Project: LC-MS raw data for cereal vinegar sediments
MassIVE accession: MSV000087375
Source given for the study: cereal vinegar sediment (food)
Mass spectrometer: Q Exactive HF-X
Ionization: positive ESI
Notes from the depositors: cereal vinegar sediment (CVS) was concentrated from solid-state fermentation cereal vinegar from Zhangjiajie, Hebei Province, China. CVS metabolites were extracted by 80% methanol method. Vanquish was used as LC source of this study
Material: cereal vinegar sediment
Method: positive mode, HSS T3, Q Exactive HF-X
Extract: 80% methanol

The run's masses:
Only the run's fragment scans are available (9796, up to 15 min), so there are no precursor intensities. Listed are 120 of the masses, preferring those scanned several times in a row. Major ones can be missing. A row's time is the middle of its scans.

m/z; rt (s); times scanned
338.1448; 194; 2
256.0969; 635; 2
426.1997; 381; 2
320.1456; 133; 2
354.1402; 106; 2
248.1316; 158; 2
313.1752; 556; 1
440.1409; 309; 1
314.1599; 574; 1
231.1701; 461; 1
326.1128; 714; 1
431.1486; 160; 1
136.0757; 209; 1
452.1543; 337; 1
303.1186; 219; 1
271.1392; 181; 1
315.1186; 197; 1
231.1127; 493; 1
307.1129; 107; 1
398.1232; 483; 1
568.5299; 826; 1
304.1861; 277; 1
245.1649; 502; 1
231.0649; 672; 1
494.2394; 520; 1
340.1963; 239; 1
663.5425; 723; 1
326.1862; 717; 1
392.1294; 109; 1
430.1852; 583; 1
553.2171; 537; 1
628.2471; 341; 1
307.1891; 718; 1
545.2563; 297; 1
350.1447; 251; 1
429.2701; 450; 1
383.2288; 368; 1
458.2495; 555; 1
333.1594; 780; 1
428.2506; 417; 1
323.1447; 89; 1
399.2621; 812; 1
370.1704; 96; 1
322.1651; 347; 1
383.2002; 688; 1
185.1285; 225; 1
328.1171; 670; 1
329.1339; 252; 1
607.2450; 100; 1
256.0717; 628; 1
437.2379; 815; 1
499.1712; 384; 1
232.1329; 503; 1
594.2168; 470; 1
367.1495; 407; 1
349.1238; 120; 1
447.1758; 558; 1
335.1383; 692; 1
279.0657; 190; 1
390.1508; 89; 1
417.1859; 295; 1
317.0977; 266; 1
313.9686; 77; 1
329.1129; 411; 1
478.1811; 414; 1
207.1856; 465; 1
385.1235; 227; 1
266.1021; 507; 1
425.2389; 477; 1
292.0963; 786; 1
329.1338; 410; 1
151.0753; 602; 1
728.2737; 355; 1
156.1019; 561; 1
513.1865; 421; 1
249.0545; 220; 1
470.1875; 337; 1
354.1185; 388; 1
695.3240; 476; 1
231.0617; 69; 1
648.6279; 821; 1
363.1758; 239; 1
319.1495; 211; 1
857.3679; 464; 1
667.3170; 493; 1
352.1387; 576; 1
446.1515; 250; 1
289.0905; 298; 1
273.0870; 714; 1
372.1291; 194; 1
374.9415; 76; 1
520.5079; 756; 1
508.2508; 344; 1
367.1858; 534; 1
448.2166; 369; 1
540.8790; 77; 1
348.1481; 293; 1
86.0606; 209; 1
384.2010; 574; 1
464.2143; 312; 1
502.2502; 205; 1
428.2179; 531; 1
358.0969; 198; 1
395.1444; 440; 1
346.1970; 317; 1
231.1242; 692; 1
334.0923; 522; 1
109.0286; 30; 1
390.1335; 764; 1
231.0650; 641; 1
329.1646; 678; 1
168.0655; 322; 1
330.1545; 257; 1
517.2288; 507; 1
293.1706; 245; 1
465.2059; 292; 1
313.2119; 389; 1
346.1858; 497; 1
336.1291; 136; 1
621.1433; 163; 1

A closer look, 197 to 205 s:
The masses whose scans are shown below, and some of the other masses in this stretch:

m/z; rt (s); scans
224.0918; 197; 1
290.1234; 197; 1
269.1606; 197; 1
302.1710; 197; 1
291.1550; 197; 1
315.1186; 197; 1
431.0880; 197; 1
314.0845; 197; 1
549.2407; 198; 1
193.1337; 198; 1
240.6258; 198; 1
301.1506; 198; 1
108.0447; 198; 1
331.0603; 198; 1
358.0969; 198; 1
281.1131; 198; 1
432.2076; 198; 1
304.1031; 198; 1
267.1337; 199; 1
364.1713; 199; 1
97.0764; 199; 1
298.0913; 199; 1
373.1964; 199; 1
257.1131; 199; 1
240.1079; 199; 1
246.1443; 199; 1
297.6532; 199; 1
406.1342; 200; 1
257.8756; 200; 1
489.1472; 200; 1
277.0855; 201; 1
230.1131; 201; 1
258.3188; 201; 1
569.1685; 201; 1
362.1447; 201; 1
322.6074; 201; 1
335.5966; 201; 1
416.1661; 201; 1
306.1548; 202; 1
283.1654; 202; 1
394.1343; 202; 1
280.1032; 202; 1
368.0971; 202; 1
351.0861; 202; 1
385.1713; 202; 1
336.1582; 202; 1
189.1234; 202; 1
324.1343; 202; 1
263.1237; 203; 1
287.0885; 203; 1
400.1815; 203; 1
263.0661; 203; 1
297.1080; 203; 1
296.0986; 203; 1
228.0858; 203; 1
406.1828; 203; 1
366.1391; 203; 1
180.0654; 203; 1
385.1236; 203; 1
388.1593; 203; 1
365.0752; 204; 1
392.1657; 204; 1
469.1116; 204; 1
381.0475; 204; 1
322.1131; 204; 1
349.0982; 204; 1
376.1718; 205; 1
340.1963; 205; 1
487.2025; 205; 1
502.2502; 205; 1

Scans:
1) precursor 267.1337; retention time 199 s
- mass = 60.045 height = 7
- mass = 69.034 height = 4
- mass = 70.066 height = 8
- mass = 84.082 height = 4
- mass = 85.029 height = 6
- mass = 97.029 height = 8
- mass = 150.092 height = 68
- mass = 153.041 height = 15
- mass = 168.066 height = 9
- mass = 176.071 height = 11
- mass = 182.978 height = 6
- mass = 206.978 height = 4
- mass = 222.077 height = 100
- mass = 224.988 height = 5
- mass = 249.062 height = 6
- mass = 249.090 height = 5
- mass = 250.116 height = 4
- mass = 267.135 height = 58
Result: The ion is C13H19N2O4+. Confidence 0.96.
Fragment ions: 267.135: C13H19N2O4+ (precursor); 222.077: C11H12NO4+; 176.071: C10H10NO2+; 168.066: C8H10NO3+; 150.092: C9H12NO+; 97.029: C5H5O2+; 85.029: C4H5O2+; 84.082: C5H10N+; 70.066: C4H8N+; 60.045: C2H6NO+

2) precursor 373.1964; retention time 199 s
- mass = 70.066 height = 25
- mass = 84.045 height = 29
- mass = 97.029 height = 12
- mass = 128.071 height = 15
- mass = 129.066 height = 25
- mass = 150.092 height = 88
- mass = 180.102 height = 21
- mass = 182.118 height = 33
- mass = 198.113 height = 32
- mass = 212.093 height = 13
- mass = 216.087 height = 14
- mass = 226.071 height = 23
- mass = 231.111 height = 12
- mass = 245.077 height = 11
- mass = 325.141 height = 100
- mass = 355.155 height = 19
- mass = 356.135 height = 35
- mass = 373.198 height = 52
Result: Fragments with one fitting formula: 150.092 C9H12NO+, 129.066 C5H9N2O2+, 128.071 C6H10NO2+, 97.029 C5H5O2+, 84.045 C4H6NO+, 70.066 C4H8N+. Possible markers: 84.045 (glutamate or glutamine fragment), 70.066 (proline immonium). Formula: undetermined. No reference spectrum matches.

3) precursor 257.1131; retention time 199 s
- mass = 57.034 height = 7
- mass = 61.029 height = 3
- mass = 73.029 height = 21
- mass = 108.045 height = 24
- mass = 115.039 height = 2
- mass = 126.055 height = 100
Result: The ion is C11H17N2O5+. Confidence 0.99.
Fragment ions: 126.055: C6H8NO2+; 108.045: C6H6NO+; 73.029: C3H5O2+; 57.034: C3H5O+

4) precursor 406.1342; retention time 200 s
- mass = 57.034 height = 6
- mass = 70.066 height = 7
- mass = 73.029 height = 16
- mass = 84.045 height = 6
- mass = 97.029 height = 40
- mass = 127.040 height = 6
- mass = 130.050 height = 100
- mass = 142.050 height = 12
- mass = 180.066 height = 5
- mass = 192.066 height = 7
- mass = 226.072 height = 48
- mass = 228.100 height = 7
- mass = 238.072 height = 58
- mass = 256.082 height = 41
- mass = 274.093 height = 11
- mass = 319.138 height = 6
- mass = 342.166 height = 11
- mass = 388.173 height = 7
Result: The ion is C16H24NO11+. Confidence 0.95.
Fragment ions: 274.093: C11H16NO7+; 256.082: C11H14NO6+; 238.072: C11H12NO5+; 226.072: C10H12NO5+; 192.066: C10H10NO3+; 180.066: C9H10NO3+; 142.050: C6H8NO3+; 130.050: C5H8NO3+; 127.040: C6H7O3+; 97.029: C5H5O2+; 84.045: C4H6NO+; 73.029: C3H5O2+; 70.066: C4H8N+; 57.034: C3H5O+

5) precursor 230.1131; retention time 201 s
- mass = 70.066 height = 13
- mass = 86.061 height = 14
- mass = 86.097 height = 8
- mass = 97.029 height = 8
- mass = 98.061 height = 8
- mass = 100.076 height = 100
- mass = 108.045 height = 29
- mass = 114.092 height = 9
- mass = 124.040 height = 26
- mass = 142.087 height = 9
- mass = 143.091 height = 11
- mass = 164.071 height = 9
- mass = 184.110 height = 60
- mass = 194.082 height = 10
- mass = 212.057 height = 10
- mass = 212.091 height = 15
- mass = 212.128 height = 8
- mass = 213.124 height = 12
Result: The ion is C9H16N3O4+. Confidence 0.96.
Fragment ions: 184.110: C8H14N3O2+; 142.087: C7H12NO2+; 124.040: C6H6NO2+; 114.092: C6H12NO+; 108.045: C6H6NO+; 100.076: C5H10NO+; 98.061: C5H8NO+; 97.029: C5H5O2+; 86.097: C5H12N+; 86.061: C4H8NO+; 70.066: C4H8N+

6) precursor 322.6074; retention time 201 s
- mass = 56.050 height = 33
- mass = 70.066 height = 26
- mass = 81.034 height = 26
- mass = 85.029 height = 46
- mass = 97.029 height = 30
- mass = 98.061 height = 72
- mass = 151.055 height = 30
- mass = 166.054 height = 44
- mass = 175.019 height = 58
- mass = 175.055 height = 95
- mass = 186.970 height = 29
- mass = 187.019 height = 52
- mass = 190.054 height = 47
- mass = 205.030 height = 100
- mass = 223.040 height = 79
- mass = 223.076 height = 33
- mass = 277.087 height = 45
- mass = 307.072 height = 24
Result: Fragments with one fitting formula: 98.061 C5H8NO+, 97.029 C5H5O2+, 85.029 C4H5O2+, 81.034 C5H5O+, 70.066 C4H8N+, 56.050 C3H6N+. Possible markers: 70.066 (proline immonium). Formula: undetermined. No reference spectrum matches.

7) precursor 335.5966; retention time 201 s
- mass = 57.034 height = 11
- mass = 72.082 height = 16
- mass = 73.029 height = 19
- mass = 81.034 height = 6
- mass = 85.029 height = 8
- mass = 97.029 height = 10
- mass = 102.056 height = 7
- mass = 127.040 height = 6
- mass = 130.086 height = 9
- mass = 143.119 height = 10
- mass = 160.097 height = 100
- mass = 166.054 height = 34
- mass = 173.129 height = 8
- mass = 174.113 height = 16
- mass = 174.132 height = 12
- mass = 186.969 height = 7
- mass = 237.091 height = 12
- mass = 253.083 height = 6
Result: Fragments with one fitting formula: 130.086 C6H12NO2+, 127.040 C6H7O3+, 102.056 C4H8NO2+, 97.029 C5H5O2+, 85.029 C4H5O2+, 81.034 C5H5O+, 73.029 C3H5O2+, 72.082 C4H10N+. Formula: undetermined. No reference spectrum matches.

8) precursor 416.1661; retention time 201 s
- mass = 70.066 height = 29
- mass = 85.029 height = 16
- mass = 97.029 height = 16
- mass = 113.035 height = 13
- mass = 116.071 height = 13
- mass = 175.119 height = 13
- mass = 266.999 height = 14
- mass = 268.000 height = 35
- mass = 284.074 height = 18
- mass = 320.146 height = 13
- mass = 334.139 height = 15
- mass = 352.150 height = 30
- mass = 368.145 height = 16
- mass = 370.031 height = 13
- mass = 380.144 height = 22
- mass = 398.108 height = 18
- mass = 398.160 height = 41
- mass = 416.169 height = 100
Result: Fragments with one fitting formula: 116.071 C5H10NO2+, 113.035 C4H5N2O2+, 97.029 C5H5O2+, 85.029 C4H5O2+, 70.066 C4H8N+. Possible markers: 70.066 (proline immonium). Formula: undetermined. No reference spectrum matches.

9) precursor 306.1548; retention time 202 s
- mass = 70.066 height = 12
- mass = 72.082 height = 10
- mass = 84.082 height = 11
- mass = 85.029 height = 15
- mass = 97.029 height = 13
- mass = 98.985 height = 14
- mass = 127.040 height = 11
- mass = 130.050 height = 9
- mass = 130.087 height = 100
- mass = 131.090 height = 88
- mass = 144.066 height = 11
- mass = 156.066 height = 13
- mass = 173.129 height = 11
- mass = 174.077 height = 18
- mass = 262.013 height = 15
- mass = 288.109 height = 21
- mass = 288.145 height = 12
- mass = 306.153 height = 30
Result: Ion formula probably C13H24NO7+. Confidence 0.56.
Fragment ions: 306.153: C13H24NO7+ (precursor); 288.145: C13H22NO6+; 174.077: C7H12NO4+; 156.066: C7H10NO3+; 144.066: C6H10NO3+; 130.087: C6H12NO2+; 130.050: C5H8NO3+; 127.040: C6H7O3+; 97.029: C5H5O2+; 85.029: C4H5O2+; 84.082: C5H10N+; 72.082: C4H10N+; 70.066: C4H8N+

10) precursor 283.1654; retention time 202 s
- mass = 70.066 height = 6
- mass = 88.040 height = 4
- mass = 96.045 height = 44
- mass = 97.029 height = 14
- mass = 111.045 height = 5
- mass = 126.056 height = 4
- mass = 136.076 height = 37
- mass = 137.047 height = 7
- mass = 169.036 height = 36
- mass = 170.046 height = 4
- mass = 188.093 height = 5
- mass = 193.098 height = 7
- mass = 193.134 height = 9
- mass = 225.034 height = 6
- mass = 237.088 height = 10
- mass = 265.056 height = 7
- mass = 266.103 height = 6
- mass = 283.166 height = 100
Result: Ion formula probably C14H23N2O4+. Confidence 0.86.
Fragment ions: 283.166: C14H23N2O4+ (precursor); 193.134: C11H17N2O+; 193.098: C10H13N2O2+; 188.093: C8H14NO4+; 170.046: C7H8NO4+; 136.076: C8H10NO+; 126.056: C6H8NO2+; 111.045: C6H7O2+; 97.029: C5H5O2+; 96.045: C5H6NO+; 88.040: C3H6NO2+; 70.066: C4H8N+

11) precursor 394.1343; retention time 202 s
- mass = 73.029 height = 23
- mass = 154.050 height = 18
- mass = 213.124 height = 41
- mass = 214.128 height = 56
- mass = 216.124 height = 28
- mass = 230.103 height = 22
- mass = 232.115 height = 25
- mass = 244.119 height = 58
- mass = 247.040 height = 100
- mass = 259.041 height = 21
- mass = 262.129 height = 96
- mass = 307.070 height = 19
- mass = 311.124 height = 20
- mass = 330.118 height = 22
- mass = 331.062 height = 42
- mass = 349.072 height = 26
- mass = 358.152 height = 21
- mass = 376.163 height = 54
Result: Ion formula probably C15H24NO11+. Confidence 0.52.
Fragment ions: 307.070: C14H13NO7+•; 262.129: C11H20NO6+; 244.119: C11H18NO5+; 230.103: C10H16NO5+; 216.124: C10H18NO4+; 154.050: C7H8NO3+; 73.029: C3H5O2+

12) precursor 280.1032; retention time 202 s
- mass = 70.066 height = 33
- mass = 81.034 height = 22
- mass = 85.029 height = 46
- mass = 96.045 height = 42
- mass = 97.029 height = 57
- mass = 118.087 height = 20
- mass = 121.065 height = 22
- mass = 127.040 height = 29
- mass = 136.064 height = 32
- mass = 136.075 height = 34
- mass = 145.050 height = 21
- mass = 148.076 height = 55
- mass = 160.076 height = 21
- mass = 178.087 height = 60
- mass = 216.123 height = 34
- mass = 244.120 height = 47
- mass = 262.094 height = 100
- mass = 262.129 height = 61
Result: Losses from the precursor: H2O to 262.094. Fragments with one fitting formula: 127.040 C6H7O3+, 118.087 C5H12NO2+, 97.029 C5H5O2+, 96.045 C5H6NO+, 85.029 C4H5O2+, 81.034 C5H5O+, 70.066 C4H8N+. Possible markers: 70.066 (proline immonium). Formula: undetermined. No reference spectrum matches.

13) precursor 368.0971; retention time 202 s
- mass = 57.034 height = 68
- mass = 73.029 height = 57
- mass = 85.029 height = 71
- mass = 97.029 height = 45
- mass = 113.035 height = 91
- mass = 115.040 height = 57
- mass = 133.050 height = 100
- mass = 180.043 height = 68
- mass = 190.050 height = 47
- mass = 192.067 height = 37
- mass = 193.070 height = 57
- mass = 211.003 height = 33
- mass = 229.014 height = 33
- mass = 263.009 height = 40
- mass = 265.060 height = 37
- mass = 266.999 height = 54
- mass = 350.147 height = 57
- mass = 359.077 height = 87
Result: Ion formula probably C16H18NO9+. Confidence 0.56.
Fragment ions: 265.060: C12H11NO6+•; 192.067: C10H10NO3+; 190.050: C10H8NO3+; 180.043: C9H8O4+•; 133.050: C5H9O4+; 115.040: C5H7O3+; 97.029: C5H5O2+; 85.029: C4H5O2+; 73.029: C3H5O2+; 57.034: C3H5O+

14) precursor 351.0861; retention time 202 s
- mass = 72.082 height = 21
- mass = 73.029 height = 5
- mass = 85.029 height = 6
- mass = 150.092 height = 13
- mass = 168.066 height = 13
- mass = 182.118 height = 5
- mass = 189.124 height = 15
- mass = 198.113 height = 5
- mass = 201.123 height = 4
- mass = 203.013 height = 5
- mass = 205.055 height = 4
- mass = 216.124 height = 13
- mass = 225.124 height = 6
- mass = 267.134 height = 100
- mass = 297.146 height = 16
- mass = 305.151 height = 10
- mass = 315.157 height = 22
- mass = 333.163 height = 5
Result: Fragments with one fitting formula: 168.066 C8H10NO3+, 150.092 C9H12NO+, 85.029 C4H5O2+, 72.082 C4H10N+. Formula: undetermined. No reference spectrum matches.

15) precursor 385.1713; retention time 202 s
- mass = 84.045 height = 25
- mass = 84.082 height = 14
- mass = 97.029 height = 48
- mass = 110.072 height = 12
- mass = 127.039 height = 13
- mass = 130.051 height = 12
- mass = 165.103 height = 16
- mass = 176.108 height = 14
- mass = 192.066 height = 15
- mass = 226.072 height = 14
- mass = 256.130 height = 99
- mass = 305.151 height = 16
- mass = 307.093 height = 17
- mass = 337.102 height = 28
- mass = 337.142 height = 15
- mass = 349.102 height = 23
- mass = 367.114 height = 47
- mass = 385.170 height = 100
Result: Losses from the precursor: C5H7NO3 to 256.130. Fragments with one fitting formula: 165.103 C9H13N2O+, 130.051 C5H8NO3+, 127.039 C6H7O3+, 110.072 C5H8N3+, 97.029 C5H5O2+, 84.082 C5H10N+, 84.045 C4H6NO+. Possible markers: 84.045 (glutamate or glutamine fragment). Formula: undetermined. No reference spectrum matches.

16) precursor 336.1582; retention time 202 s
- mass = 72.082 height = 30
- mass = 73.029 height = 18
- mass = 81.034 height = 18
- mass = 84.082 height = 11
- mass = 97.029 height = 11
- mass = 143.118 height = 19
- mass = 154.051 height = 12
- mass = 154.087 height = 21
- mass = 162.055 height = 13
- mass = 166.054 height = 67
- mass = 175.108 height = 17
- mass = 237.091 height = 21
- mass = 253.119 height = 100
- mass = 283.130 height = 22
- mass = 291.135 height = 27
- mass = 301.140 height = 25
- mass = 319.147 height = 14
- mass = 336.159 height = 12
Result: Fragments with one fitting formula: 154.087 C8H12NO2+, 154.051 C7H8NO3+, 143.118 C7H15N2O+, 97.029 C5H5O2+, 84.082 C5H10N+, 81.034 C5H5O+, 73.029 C3H5O2+, 72.082 C4H10N+. Formula candidates: C13H26N3O5S+ 0.25. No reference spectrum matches.

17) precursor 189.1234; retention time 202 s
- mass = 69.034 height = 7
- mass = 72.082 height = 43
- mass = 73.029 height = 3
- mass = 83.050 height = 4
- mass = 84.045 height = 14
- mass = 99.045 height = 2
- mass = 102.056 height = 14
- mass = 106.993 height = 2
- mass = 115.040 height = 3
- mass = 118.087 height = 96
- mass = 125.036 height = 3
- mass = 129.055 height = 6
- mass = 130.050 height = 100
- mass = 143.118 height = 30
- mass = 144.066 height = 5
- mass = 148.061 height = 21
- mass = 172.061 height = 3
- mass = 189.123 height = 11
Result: Ion C8H17N2O3+, likely [M+H]+ of C8H16N2O3; structure open. Confidence 0.73.
Fragment ions: 189.123: C8H17N2O3+ (precursor); 144.066: C6H10NO3+; 143.118: C7H15N2O+; 130.050: C5H8NO3+; 129.055: C6H9O3+; 118.087: C5H12NO2+; 102.056: C4H8NO2+; 84.045: C4H6NO+; 72.082: C4H10N+; 69.034: C4H5O+

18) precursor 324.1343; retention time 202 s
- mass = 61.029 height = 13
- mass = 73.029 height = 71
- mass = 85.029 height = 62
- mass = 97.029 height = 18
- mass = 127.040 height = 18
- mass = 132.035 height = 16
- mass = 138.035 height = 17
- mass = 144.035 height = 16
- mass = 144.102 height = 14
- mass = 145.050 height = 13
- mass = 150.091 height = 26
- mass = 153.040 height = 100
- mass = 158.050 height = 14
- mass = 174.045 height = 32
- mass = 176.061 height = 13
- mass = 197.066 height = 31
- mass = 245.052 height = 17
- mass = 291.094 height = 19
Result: Fragments with one fitting formula: 144.102 C7H14NO2+, 127.040 C6H7O3+, 97.029 C5H5O2+, 85.029 C4H5O2+, 73.029 C3H5O2+, 61.029 C2H5O2+. Formula: undetermined. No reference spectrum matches.

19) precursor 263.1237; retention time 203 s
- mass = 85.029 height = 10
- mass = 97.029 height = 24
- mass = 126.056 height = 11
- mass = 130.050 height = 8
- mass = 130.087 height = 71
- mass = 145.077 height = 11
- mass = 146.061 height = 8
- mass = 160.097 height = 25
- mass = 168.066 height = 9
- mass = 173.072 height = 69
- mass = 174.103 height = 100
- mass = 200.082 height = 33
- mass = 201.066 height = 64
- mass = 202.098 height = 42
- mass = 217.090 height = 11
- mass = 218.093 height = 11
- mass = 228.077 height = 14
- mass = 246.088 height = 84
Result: Ion formula probably C10H19N2O6+. Another ion of the same compound would help confirm this. Much of the strong signal is not assigned to this ion.

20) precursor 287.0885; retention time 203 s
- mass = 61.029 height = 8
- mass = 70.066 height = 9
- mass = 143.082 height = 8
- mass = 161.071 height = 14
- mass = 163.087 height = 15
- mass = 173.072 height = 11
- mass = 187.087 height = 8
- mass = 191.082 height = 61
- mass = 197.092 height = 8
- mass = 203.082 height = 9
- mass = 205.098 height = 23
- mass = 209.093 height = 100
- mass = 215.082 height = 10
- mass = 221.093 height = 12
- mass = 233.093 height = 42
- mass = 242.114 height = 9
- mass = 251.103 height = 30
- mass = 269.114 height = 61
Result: Probably not a sample metabolite as such: calcium adduct ion, CaC8H20N2O5Na+. Confidence 0.54.

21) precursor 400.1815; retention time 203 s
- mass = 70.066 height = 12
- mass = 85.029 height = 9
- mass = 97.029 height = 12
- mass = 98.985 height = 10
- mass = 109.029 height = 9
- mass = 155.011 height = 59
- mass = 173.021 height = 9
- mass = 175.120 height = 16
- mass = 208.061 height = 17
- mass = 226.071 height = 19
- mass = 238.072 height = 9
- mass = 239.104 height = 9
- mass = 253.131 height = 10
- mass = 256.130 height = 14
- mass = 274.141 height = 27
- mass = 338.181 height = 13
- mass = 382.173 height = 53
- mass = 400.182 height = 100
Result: Losses from the precursor: H2O to 382.173. Fragments with one fitting formula: 109.029 C6H5O2+, 97.029 C5H5O2+, 85.029 C4H5O2+, 70.066 C4H8N+. Possible markers: 70.066 (proline immonium). Formula: undetermined. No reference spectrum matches.

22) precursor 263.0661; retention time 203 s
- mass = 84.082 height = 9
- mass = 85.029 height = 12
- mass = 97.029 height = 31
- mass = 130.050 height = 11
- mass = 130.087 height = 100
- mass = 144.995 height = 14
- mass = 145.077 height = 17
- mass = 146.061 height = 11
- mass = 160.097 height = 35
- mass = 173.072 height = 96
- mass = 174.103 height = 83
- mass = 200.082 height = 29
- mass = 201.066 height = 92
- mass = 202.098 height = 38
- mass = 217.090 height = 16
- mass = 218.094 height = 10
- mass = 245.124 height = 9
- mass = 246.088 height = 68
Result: Fragments with one fitting formula: 145.077 C9H9N2+, 130.050 C5H8NO3+, 97.029 C5H5O2+, 85.029 C4H5O2+, 84.082 C5H10N+. Formula: undetermined. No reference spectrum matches.

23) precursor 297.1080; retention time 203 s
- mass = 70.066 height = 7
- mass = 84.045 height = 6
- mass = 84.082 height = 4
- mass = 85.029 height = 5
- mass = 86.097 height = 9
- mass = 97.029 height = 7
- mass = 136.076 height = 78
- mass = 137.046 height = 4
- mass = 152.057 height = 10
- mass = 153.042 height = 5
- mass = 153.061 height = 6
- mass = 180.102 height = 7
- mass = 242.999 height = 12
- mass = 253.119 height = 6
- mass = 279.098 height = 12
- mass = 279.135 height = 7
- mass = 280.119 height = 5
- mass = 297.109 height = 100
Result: The ion is best explained as C13H17N2O6+.
Fragment ions: 297.109: C13H17N2O6+ (precursor); 279.098: C13H15N2O5+; 253.119: C12H17N2O4+; 180.102: C10H14NO2+; 136.076: C8H10NO+; 97.029: C5H5O2+; 86.097: C5H12N+; 85.029: C4H5O2+; 84.082: C5H10N+; 84.045: C4H6NO+; 70.066: C4H8N+

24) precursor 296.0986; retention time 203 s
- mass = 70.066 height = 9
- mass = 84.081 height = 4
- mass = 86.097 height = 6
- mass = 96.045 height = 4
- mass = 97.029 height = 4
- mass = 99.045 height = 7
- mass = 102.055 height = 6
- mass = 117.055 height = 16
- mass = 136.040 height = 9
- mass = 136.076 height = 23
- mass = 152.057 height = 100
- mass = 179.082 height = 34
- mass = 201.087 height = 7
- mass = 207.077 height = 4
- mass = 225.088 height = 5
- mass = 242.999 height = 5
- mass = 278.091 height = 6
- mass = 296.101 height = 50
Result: Ion C11H14N5O5+, likely [M+H]+ of C11H13N5O5; structure open. Confidence 0.84.
Fragment ions: 296.101: C11H14N5O5+ (precursor); 225.088: C10H13N2O4+; 207.077: C10H11N2O3+; 201.087: C8H13N2O4+; 179.082: C9H11N2O2+; 152.057: C5H6N5O+; 136.076: C8H10NO+; 136.040: C7H6NO2+; 117.055: C5H9O3+; 102.055: C4H8NO2+; 99.045: C5H7O2+; 97.029: C5H5O2+; 96.045: C5H6NO+; 70.066: C4H8N+

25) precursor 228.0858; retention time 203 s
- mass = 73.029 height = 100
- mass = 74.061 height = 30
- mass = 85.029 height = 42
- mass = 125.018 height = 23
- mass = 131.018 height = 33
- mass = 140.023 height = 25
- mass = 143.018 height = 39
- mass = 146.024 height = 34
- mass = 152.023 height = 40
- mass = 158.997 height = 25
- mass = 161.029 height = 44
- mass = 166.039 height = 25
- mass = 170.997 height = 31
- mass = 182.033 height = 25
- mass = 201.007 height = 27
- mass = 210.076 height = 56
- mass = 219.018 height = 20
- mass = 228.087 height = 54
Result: Ion C10H14NO5+, likely [M+H]+ of C10H13NO5; structure open.

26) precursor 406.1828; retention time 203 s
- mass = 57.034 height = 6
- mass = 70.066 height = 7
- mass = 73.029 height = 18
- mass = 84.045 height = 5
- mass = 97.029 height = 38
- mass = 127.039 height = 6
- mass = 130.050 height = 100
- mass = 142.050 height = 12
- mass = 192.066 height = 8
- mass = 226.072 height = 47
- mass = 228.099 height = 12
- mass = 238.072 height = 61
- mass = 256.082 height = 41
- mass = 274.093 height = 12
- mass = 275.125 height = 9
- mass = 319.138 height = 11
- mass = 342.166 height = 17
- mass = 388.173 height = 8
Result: Fragments with one fitting formula: 142.050 C6H8NO3+, 130.050 C5H8NO3+, 127.039 C6H7O3+, 97.029 C5H5O2+, 84.045 C4H6NO+, 73.029 C3H5O2+, 70.066 C4H8N+, 57.034 C3H5O+. Formula candidates: C19H29NNaO7+ 0.21. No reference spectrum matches.

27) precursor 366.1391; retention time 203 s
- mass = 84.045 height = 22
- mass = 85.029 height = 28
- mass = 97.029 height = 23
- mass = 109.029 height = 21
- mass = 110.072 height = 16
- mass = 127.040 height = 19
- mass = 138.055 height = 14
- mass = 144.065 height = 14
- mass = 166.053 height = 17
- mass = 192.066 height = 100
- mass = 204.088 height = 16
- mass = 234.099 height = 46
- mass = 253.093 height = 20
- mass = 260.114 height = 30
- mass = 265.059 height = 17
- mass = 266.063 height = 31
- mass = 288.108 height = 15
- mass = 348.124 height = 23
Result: Ion formula probably C14H24NO10+. Confidence 0.68.
Fragment ions: 265.059: C12H11NO6+•; 260.114: C11H18NO6+; 253.093: C9H17O8+; 234.099: C9H16NO6+; 204.088: C8H14NO5+; 192.066: C10H10NO3+; 144.065: C6H10NO3+; 138.055: C7H8NO2+; 127.040: C6H7O3+; 109.029: C6H5O2+; 97.029: C5H5O2+; 85.029: C4H5O2+; 84.045: C4H6NO+

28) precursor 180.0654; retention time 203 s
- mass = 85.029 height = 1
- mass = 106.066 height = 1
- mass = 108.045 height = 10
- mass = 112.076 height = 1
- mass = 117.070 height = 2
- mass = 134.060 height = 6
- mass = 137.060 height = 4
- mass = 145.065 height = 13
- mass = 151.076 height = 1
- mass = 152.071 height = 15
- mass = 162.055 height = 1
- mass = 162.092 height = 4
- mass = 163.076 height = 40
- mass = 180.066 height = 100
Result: Ion formula probably C9H10NO3+.

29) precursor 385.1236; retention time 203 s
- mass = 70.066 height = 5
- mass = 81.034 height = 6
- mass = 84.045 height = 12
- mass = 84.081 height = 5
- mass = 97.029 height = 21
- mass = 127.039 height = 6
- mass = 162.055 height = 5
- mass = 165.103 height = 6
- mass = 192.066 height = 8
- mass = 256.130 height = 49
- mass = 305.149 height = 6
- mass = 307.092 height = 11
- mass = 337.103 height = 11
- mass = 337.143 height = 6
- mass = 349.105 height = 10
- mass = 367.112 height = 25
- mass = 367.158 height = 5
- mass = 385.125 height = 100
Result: Losses from the precursor: 2 H2O to 349.105. Fragments with one fitting formula: 127.039 C6H7O3+, 97.029 C5H5O2+, 84.081 C5H10N+, 84.045 C4H6NO+, 81.034 C5H5O+, 70.066 C4H8N+. Possible markers: 84.045 (glutamate or glutamine fragment). Formula: undetermined. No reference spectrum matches.

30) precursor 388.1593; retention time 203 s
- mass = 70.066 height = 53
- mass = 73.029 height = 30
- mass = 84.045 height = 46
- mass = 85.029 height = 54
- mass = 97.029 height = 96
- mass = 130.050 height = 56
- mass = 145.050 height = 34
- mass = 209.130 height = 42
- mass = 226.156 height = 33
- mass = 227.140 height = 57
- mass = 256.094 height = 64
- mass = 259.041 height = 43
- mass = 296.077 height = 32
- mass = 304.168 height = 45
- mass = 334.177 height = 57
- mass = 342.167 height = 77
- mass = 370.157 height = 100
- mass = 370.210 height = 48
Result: Fragments with one fitting formula: 130.050 C5H8NO3+, 97.029 C5H5O2+, 85.029 C4H5O2+, 84.045 C4H6NO+, 73.029 C3H5O2+, 70.066 C4H8N+. Possible markers: 84.045 (glutamate or glutamine fragment), 70.066 (proline immonium). Formula: undetermined. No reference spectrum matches.

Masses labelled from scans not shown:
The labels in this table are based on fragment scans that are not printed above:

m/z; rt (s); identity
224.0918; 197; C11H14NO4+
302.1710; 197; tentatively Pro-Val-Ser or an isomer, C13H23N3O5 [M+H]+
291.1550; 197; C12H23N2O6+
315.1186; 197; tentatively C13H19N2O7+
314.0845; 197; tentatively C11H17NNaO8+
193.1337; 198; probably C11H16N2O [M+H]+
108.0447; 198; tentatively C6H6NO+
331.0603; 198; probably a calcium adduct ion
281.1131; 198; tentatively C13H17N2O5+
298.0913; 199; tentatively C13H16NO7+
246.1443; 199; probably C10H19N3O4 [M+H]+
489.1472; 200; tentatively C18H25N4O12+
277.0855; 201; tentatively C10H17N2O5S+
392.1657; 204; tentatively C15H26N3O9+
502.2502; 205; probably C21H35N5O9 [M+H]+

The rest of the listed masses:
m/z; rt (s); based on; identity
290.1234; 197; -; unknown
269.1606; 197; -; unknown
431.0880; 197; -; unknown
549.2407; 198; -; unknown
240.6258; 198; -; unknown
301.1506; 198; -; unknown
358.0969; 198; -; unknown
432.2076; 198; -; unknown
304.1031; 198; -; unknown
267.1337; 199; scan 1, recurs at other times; C13H19N2O4+ (perhaps background, or a peak's tail)
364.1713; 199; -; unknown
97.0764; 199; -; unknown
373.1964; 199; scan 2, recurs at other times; unknown (perhaps background, or a peak's tail)
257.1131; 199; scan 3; C11H17N2O5+
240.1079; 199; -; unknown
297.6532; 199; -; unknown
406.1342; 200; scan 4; C16H24NO11+
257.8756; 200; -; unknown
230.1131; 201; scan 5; C9H16N3O4+
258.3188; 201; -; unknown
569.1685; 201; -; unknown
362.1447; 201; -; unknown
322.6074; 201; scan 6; unknown
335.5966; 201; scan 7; unknown
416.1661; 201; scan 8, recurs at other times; unknown (perhaps background, or a peak's tail)
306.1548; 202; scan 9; tentatively C13H24NO7+
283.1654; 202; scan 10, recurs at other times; tentatively C14H23N2O4+ (perhaps background, or a peak's tail)
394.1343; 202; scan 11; tentatively C15H24NO11+
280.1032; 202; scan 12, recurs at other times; unknown (perhaps background, or a peak's tail)
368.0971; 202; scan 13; tentatively C16H18NO9+
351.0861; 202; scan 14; unknown
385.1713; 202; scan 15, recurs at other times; unknown (perhaps background, or a peak's tail)
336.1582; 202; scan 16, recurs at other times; unknown (perhaps background, or a peak's tail)
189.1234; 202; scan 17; probably C8H16N2O3 [M+H]+
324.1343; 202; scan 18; unknown
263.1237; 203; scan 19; tentatively C10H19N2O6+ (the spectrum may be mixed)
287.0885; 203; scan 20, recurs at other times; probably a calcium adduct ion (perhaps background, or a peak's tail)
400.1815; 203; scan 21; unknown
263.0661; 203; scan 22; unknown
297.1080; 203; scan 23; C13H17N2O6+
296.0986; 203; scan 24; probably C11H13N5O5 [M+H]+
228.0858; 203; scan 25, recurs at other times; probably C10H13NO5 [M+H]+ (perhaps background, or a peak's tail)
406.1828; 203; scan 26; unknown
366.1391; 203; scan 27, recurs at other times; tentatively C14H24NO10+ (perhaps background, or a peak's tail)
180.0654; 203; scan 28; tentatively C9H10NO3+
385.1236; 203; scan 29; unknown
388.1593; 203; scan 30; unknown
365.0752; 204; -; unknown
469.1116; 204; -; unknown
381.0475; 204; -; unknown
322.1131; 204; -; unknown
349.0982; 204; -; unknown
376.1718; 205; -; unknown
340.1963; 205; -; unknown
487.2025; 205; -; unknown